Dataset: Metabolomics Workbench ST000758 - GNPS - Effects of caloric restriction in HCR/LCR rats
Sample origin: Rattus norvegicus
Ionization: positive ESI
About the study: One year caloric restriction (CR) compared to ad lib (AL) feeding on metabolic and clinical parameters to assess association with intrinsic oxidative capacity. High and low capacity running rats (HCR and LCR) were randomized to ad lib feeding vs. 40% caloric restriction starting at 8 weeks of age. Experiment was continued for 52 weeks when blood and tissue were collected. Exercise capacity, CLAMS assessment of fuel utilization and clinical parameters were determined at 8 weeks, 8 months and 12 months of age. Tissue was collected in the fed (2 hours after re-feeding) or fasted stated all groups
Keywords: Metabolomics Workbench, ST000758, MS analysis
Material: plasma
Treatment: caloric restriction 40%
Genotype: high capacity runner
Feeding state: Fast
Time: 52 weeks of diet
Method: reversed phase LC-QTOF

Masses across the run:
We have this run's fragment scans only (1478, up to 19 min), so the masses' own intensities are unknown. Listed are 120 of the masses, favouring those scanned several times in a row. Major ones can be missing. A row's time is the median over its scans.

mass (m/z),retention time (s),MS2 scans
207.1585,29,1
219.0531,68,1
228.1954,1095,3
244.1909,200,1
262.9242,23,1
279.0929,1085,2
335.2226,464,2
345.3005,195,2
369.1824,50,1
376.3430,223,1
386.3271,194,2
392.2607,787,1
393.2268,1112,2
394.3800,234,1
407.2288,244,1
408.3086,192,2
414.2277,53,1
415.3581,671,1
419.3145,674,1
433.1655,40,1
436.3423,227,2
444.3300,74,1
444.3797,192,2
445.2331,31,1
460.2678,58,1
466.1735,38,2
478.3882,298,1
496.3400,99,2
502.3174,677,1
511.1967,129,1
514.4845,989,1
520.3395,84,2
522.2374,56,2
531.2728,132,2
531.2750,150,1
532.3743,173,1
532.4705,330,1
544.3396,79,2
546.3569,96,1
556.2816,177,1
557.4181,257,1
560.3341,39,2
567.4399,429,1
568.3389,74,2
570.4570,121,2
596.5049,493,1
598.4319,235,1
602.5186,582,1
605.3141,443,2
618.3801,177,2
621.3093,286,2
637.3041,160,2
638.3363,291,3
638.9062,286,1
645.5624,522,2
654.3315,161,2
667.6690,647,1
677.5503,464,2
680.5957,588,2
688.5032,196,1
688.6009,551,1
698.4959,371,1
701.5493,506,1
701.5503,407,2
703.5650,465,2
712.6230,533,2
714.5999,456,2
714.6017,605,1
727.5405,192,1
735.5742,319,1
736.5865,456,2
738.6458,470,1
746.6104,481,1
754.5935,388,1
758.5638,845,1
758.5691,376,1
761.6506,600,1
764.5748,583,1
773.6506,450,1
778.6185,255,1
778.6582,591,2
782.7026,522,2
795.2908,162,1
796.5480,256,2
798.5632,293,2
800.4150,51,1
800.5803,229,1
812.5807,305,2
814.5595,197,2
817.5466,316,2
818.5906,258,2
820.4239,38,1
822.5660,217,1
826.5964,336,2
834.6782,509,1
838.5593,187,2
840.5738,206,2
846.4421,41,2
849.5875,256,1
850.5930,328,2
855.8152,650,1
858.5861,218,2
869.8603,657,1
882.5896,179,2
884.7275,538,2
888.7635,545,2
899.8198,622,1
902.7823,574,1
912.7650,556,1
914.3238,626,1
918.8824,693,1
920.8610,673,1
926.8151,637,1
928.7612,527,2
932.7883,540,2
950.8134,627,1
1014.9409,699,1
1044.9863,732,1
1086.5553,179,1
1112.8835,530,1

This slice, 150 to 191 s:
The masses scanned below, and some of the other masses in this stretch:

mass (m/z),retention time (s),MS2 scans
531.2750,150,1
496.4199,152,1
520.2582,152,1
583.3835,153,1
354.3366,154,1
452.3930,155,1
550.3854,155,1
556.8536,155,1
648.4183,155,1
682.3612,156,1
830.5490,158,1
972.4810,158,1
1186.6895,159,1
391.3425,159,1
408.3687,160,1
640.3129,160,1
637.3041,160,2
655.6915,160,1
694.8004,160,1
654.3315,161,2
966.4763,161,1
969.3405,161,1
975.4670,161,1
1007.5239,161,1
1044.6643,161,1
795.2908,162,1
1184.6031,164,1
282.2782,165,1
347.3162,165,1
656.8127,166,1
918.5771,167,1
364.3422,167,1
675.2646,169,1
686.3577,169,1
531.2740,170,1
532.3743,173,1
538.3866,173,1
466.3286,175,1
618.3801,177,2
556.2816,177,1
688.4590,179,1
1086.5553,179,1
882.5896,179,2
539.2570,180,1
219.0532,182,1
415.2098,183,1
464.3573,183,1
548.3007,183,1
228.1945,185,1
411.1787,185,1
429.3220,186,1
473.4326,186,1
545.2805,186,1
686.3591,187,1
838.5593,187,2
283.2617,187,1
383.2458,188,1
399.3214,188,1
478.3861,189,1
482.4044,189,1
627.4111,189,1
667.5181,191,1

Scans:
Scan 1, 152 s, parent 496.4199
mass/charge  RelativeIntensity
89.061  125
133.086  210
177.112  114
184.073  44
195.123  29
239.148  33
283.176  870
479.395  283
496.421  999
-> Ion C26H58NO7+, likely [M+NH4]+ of C26H54O7; structure open. Class: Organooxygen compounds.
Assigned peaks: 283.176 C12H27O7+; 479.395 C26H55O7+ (NH3 lost); 496.421 C26H58NO7+ (precursor)

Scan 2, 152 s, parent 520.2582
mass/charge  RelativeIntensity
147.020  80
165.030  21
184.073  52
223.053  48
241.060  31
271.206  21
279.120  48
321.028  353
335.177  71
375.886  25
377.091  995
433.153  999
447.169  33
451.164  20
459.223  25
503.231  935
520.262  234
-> Unknown.

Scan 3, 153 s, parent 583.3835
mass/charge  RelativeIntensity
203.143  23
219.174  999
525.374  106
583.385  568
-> Tentative composition C33H51N4O5+.
Assigned peaks: 219.174 C15H23O+; 583.385 C33H51N4O5+ (precursor)
Structure candidates for C33H47N3O5 [M+NH4]+, most likely first: CC(C)(C)c1cc(Cn2c(=O)[nH]c(=O)n(Cc3cc(C(C)(C)C)c(O)c(C(C)(C)C)c3)c2=O)cc(C(C)(C)C)c1O 46%; other 54%

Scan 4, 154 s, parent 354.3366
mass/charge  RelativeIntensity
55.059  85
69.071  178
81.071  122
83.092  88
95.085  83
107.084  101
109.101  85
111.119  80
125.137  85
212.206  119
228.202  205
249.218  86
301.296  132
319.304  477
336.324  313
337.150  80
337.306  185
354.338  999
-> The ion is C22H44NO2+. This scan alone may not settle the call.

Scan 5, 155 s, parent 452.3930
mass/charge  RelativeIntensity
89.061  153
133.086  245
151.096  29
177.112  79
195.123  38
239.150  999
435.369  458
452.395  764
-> Ion C24H54NO6+, likely [M+NH4]+ of C24H50O6; structure open. Class: Organooxygen compounds.
Assigned peaks: 239.150 C10H23O6+; 435.369 C24H51O6+ (NH3 lost); 452.395 C24H54NO6+ (precursor)
Structure candidates for C24H50O6 [M+NH4]+, most likely first: CCCCCCCCCCCCCCOCCOCCOCCOCCOCCO 43%; CCCCCCCCCCCCC(C)OCCOCCOCCOCCOCCO (in silico) 5%; other 52%

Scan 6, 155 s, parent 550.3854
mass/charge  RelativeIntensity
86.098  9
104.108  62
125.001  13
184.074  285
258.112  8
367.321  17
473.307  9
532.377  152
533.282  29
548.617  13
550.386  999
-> lysophosphatidylcholine; LPC 20:1; C28H56NO7P; [M+H]+. Double-bond position and branching are not determined.
Assigned peaks: 104.108 C5H14NO+; 125.001 C2H6O4P+; 184.074 C5H15NO4P+; 367.321 C23H43O3+ (C5H14NO4P lost); 532.377 C28H55NO6P+ (H2O lost); 550.386 C28H57NO7P+ (precursor)

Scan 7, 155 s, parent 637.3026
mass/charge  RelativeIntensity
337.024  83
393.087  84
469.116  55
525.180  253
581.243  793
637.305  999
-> Tentative composition C33H51O8P2+. Another ion of the same compound would help confirm this.
Assigned peaks: 337.024 C11H15O8P2+; 393.087 C15H23O8P2+; 469.116 C21H27O8P2+ (C12H24 lost); 525.180 C25H35O8P2+ (C8H16 lost); 581.243 C29H43O8P2+ (C4H8 lost); 637.305 C33H51O8P2+ (precursor)

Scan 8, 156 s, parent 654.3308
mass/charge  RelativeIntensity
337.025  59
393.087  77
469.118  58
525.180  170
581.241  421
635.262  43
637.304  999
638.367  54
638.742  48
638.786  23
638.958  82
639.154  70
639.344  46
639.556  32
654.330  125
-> Tentatively CC(C)(C)c1ccc(OP2(=O)OCC3(CO2)COP(=O)(Oc2ccc(C(C)(C)C)cc2C(C)(C)C)OC3)c(C(C)(C)C)c1 (C33H50O8P2, [M+NH4]+).
Assigned peaks: 393.087 C15H23O8P2+; 469.118 C21H27O8P2+ (C12H27N lost); 525.180 C25H35O8P2+ (C8H19N lost); 581.241 C29H43O8P2+ (C4H11N lost); 637.304 C33H51O8P2+ (NH3 lost); 654.330 C33H54NO8P2+ (precursor)
Structure candidates for C33H50O8P2 [M+NH4]+, most likely first: CC(C)(C)c1ccc(OP2(=O)OCC3(CO2)COP(=O)(Oc2ccc(C(C)(C)C)cc2C(C)(C)C)OC3)c(C(C)(C)C)c1 62%; other 38%

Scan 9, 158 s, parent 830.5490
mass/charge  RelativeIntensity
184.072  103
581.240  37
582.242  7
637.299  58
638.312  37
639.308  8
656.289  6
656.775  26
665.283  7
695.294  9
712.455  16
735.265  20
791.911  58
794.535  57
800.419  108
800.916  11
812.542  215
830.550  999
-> Tentative composition C42H82NNaO11P+. Class: Glycerophospholipids. Another ion of the same compound would help confirm this.
Assigned peaks: 712.455 C36H68NNaO9P+ (C6H14O2 lost); 812.542 C42H80NNaO10P+ (H2O lost); 830.550 C42H82NNaO11P+ (precursor)

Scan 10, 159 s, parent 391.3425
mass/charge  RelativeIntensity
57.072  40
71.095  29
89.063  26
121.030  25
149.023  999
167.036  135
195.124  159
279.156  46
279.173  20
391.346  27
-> The ion is C22H47O5+. Another ion of the same compound would help confirm this.

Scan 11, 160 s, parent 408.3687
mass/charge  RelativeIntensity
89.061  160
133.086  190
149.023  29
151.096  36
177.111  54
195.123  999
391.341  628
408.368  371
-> Tentatively 2-[2-[2-(2-tetradecoxyethoxy)ethoxy]ethoxy]ethanol, CCCCCCCCCCCCCCOCCOCCOCCOCCO or a related isomer (C22H46O5, [M+NH4]+). Class: Organooxygen compounds.
Assigned peaks: 195.123 C8H19O5+; 391.341 C22H47O5+ (NH3 lost); 408.368 C22H50NO5+ (precursor)

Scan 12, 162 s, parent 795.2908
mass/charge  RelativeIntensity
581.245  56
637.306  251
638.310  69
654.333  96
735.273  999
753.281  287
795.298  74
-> Neutral losses: C2H2O to 753.281, C2H4O2 to 735.273.

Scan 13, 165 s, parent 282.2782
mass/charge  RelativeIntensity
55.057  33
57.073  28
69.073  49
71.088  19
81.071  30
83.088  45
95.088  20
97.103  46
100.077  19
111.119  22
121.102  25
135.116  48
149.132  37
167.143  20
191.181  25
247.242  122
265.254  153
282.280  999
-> The ion is C18H36NO+. This scan alone may not settle the call.

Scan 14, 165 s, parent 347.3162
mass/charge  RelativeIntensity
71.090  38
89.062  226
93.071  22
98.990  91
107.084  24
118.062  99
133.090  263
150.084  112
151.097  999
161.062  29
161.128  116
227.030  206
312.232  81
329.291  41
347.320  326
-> Tentatively 2-[2-(2-tetradecoxyethoxy)ethoxy]ethanol, CCCCCCCCCCCCCCOCCOCCOCCO or a related isomer (C20H42O4, [M+H]+).
Assigned peaks: 151.097 C6H15O4+ (C14H28 lost); 347.320 C20H43O4+ (precursor)

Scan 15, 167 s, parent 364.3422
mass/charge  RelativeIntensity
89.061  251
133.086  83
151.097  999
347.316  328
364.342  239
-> Elutes with scan 14, and together they fit one molecule, C20H42O4, as [M+H]+ there and [M+NH4]+ here. [M+NH4]+ of C20H42O4; probably 2-[2-(2-tetradecoxyethoxy)ethoxy]ethanol, CCCCCCCCCCCCCCOCCOCCOCCO or a near isomer. Class: Organooxygen compounds.
Assigned peaks: 151.097 C6H15O4+; 347.316 C20H43O4+ (NH3 lost); 364.342 C20H46NO4+ (precursor)

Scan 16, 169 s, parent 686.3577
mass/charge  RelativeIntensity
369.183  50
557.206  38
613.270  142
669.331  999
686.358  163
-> Ranked ion formulas (unconfirmed): C43H48N3O5+ 0.21; C28H57NNaO16+ 0.13. Neutral losses: NH3 to 669.331.

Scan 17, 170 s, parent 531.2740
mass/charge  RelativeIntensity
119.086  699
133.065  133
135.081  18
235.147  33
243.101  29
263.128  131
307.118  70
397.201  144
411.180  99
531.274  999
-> Tentative composition C33H39O6+. Another ion of the same compound would help confirm this.
Assigned peaks: 119.086 C9H11+; 133.065 C9H9O+; 235.147 C18H19+; 243.101 C15H15O3+; 263.128 C15H19O4+; 307.118 C16H19O6+; 397.201 C24H29O5+ (C9H10O lost); 411.180 C24H27O6+ (C9H12 lost); 531.274 C33H39O6+ (precursor)

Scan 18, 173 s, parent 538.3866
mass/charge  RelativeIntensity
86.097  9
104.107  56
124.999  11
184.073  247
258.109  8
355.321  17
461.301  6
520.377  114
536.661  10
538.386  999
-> [M+H]+ of LPC 19:0, C27H56NO7P (rule-based lipid annotation).
Assigned peaks: 104.107 C5H14NO+; 124.999 C2H6O4P+; 184.073 C5H15NO4P+; 355.321 C22H43O3+ (C5H14NO4P lost); 520.377 C27H55NO6P+ (H2O lost); 538.386 C27H57NO7P+ (precursor)

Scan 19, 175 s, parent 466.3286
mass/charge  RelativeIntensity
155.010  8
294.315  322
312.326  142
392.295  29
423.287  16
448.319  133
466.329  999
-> Ion C23H49NO6P+, likely [M+H]+ of C23H48NO6P; structure open. Class: Glycerophospholipids.
Assigned peaks: 294.315 C20H40N+ (C3H9O6P lost); 312.326 C20H42NO+ (C3H7O5P lost); 392.295 C20H43NO4P+ (C3H6O2 lost); 423.287 C21H44O6P+ (C2H5N lost); 448.319 C23H47NO5P+ (H2O lost); 466.329 C23H49NO6P+ (precursor)

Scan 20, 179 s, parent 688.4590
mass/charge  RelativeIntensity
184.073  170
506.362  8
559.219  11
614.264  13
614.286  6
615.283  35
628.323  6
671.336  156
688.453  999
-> Tentative composition C36H67NO9P+. This scan alone may not settle the call.

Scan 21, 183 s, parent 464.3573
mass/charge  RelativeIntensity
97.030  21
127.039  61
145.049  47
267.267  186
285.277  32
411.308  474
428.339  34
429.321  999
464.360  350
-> Ion C24H50NO7+, likely [M+NH4]+ of C24H46O7; structure open.
Assigned peaks: 127.039 C6H7O3+; 145.049 C6H9O4+; 267.267 C18H35O+ (C6H15NO6 lost); 429.321 C24H45O6+ (H2O + NH3 lost); 464.360 C24H50NO7+ (precursor)
Structure candidates for C24H46O7 [M+NH4]+, most likely first: CCCCCCCCCCCCCCCCCC(=O)OCC1OC(O)C(O)C(O)C1O 21%; CCCCCCCCCCCCCCCCCC(=O)OC1C(O)OC(CO)C(O)C1O 5%; CCCCCCCCCCCCCCCCCC(=O)OC1C(O)C(O)OC(CO)C1O 4%; CCCCCCCCCCCCCCCCCC(=O)OC1C(O)C(O)C(O)C(O)C1O 4%; CCCCCCCCCCCCCCCCCC(=O)OCC(O)C(O)C(O)C(O)C=O 3%; other 63%

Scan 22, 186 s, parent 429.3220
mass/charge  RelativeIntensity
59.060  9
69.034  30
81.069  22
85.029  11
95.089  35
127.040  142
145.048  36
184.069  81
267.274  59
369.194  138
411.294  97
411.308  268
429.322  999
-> Elutes with scan 21, and the two masses fit one molecule, C24H46O7, as [M+NH4]+ there and [M+H-H2O]+ here. That would make the ion C24H45O6+.

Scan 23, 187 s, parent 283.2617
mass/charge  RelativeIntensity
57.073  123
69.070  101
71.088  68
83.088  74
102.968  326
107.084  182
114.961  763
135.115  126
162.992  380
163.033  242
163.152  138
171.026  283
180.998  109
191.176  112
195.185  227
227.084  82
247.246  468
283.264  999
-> Tentative composition C18H35O2+. This scan alone may not settle the call. Some main peaks are unassigned, so the spectrum may be mixed.

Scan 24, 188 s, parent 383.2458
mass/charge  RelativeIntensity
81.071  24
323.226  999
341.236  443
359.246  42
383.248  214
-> Neutral losses: C2H2O to 341.236, C2H4O2 to 323.226.

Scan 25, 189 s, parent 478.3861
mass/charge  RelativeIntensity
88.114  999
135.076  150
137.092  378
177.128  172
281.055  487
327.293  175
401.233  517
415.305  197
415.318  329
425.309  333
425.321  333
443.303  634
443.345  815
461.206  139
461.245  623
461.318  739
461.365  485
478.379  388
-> Tentative composition C29H52NO4+. This scan alone may not settle the call.

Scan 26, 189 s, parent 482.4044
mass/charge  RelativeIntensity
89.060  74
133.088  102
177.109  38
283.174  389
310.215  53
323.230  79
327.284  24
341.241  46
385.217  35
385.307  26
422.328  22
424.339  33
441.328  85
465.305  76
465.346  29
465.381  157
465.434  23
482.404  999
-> The ion is C25H56NO7+. This scan alone may not settle the call.

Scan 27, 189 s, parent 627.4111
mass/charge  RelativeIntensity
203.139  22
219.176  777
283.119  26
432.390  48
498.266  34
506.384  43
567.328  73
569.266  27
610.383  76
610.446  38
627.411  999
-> Ranked ion formulas (unconfirmed): C35H55N4O6+ 0.41.

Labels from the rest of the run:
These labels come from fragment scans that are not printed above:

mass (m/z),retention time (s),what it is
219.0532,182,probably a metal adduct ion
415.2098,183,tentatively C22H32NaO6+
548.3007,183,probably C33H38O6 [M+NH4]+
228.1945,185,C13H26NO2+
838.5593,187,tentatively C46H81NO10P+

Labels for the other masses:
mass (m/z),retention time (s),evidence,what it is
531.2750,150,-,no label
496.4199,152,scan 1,"probably C26H54O7 [M+NH4]+, in a PEG-type series, so probably a contaminant"
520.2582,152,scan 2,no label
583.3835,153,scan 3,tentatively C33H51N4O5+
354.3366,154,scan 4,probably C22H44NO2+
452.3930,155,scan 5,"probably C24H50O6 [M+NH4]+, in a PEG-type series, so probably a contaminant"
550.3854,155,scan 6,"LPC 20:1, C28H56NO7P [M+H]+"
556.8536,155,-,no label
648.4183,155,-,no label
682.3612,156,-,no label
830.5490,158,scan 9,tentatively C42H82NNaO11P+
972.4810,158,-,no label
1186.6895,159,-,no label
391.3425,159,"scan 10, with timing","probably [M+H]+ of the molecule that gives 408.3687 (C22H46O5), usually a lab contaminant"
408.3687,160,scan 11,"tentatively 2-[2-[2-(2-tetradecoxyethoxy)ethoxy]ethoxy]ethanol or an isomer, C22H46O5 [M+NH4]+, usually a lab contaminant"
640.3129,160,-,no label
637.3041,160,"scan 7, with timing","probably [M+H]+ of the molecule that gives 654.3315 (C33H50O8P2), usually a lab contaminant"
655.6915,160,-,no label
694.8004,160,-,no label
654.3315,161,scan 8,"tentatively CC(C)(C)c1ccc(OP2(=O)OCC3(CO2)COP(=O)(Oc2ccc(C(C)(C)C)cc2C(C)(C)C)OC3)c(C(C)(C)C)c1, C33H50O8P2 [M+NH4]+, usually a lab contaminant"
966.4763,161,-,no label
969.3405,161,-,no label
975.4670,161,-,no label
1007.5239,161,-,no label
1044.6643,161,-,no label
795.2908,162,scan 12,no label
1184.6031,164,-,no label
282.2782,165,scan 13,probably C18H36NO+
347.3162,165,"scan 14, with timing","probably [M+H]+ of the molecule that gives 364.3422 (likely 2-[2-(2-tetradecoxyethoxy)ethoxy]ethanol or an isomer), usually a lab contaminant"
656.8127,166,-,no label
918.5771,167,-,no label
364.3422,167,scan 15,"likely 2-[2-(2-tetradecoxyethoxy)ethoxy]ethanol or an isomer, C20H42O4 [M+NH4]+, usually a lab contaminant"
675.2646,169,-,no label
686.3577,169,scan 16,no label
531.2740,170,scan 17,tentatively C33H39O6+
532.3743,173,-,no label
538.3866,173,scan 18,"LPC 19:0, C27H56NO7P [M+H]+"
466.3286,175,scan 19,probably C23H48NO6P [M+H]+
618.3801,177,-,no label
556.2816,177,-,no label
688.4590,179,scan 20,tentatively C36H67NO9P+
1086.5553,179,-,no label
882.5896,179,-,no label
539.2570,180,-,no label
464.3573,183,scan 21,probably C24H46O7 [M+NH4]+
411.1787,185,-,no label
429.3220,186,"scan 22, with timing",probably [M+H-H2O]+ of the molecule that gives 464.3573 (C24H46O7)
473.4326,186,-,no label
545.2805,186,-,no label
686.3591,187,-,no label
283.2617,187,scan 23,tentatively C18H35O2+ (the spectrum may be mixed)
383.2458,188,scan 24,no label
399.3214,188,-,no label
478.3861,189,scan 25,tentatively C29H52NO4+
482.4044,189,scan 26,probably C25H56NO7+
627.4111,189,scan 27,no label
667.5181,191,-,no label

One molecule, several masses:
- At 160 s, 2 masses probably come from one molecule, tentatively 2-[2-[2-(2-tetradecoxyethoxy)ethoxy]ethoxy]ethanol or an isomer (C22H46O5), usually a lab contaminant: 408.3687 [M+NH4]+ and 391.3425 [M+H]+.
- At 161 s, 2 masses probably come from one molecule, tentatively CC(C)(C)c1ccc(OP2(=O)OCC3(CO2)COP(=O)(Oc2ccc(C(C)(C)C)cc2C(C)(C)C)OC3)c(C(C)(C)C)c1 (C33H50O8P2), usually a lab contaminant: 654.3315 [M+NH4]+ and 637.3041 [M+H]+.
- At 167 s, 2 masses probably come from one molecule, likely 2-[2-(2-tetradecoxyethoxy)ethoxy]ethanol or an isomer (C20H42O4), usually a lab contaminant: 364.3422 [M+NH4]+ and 347.3162 [M+H]+.
- At 183 s, 2 masses probably come from one molecule, C24H46O7: 464.3573 [M+NH4]+ and 429.3220 [M+H-H2O]+.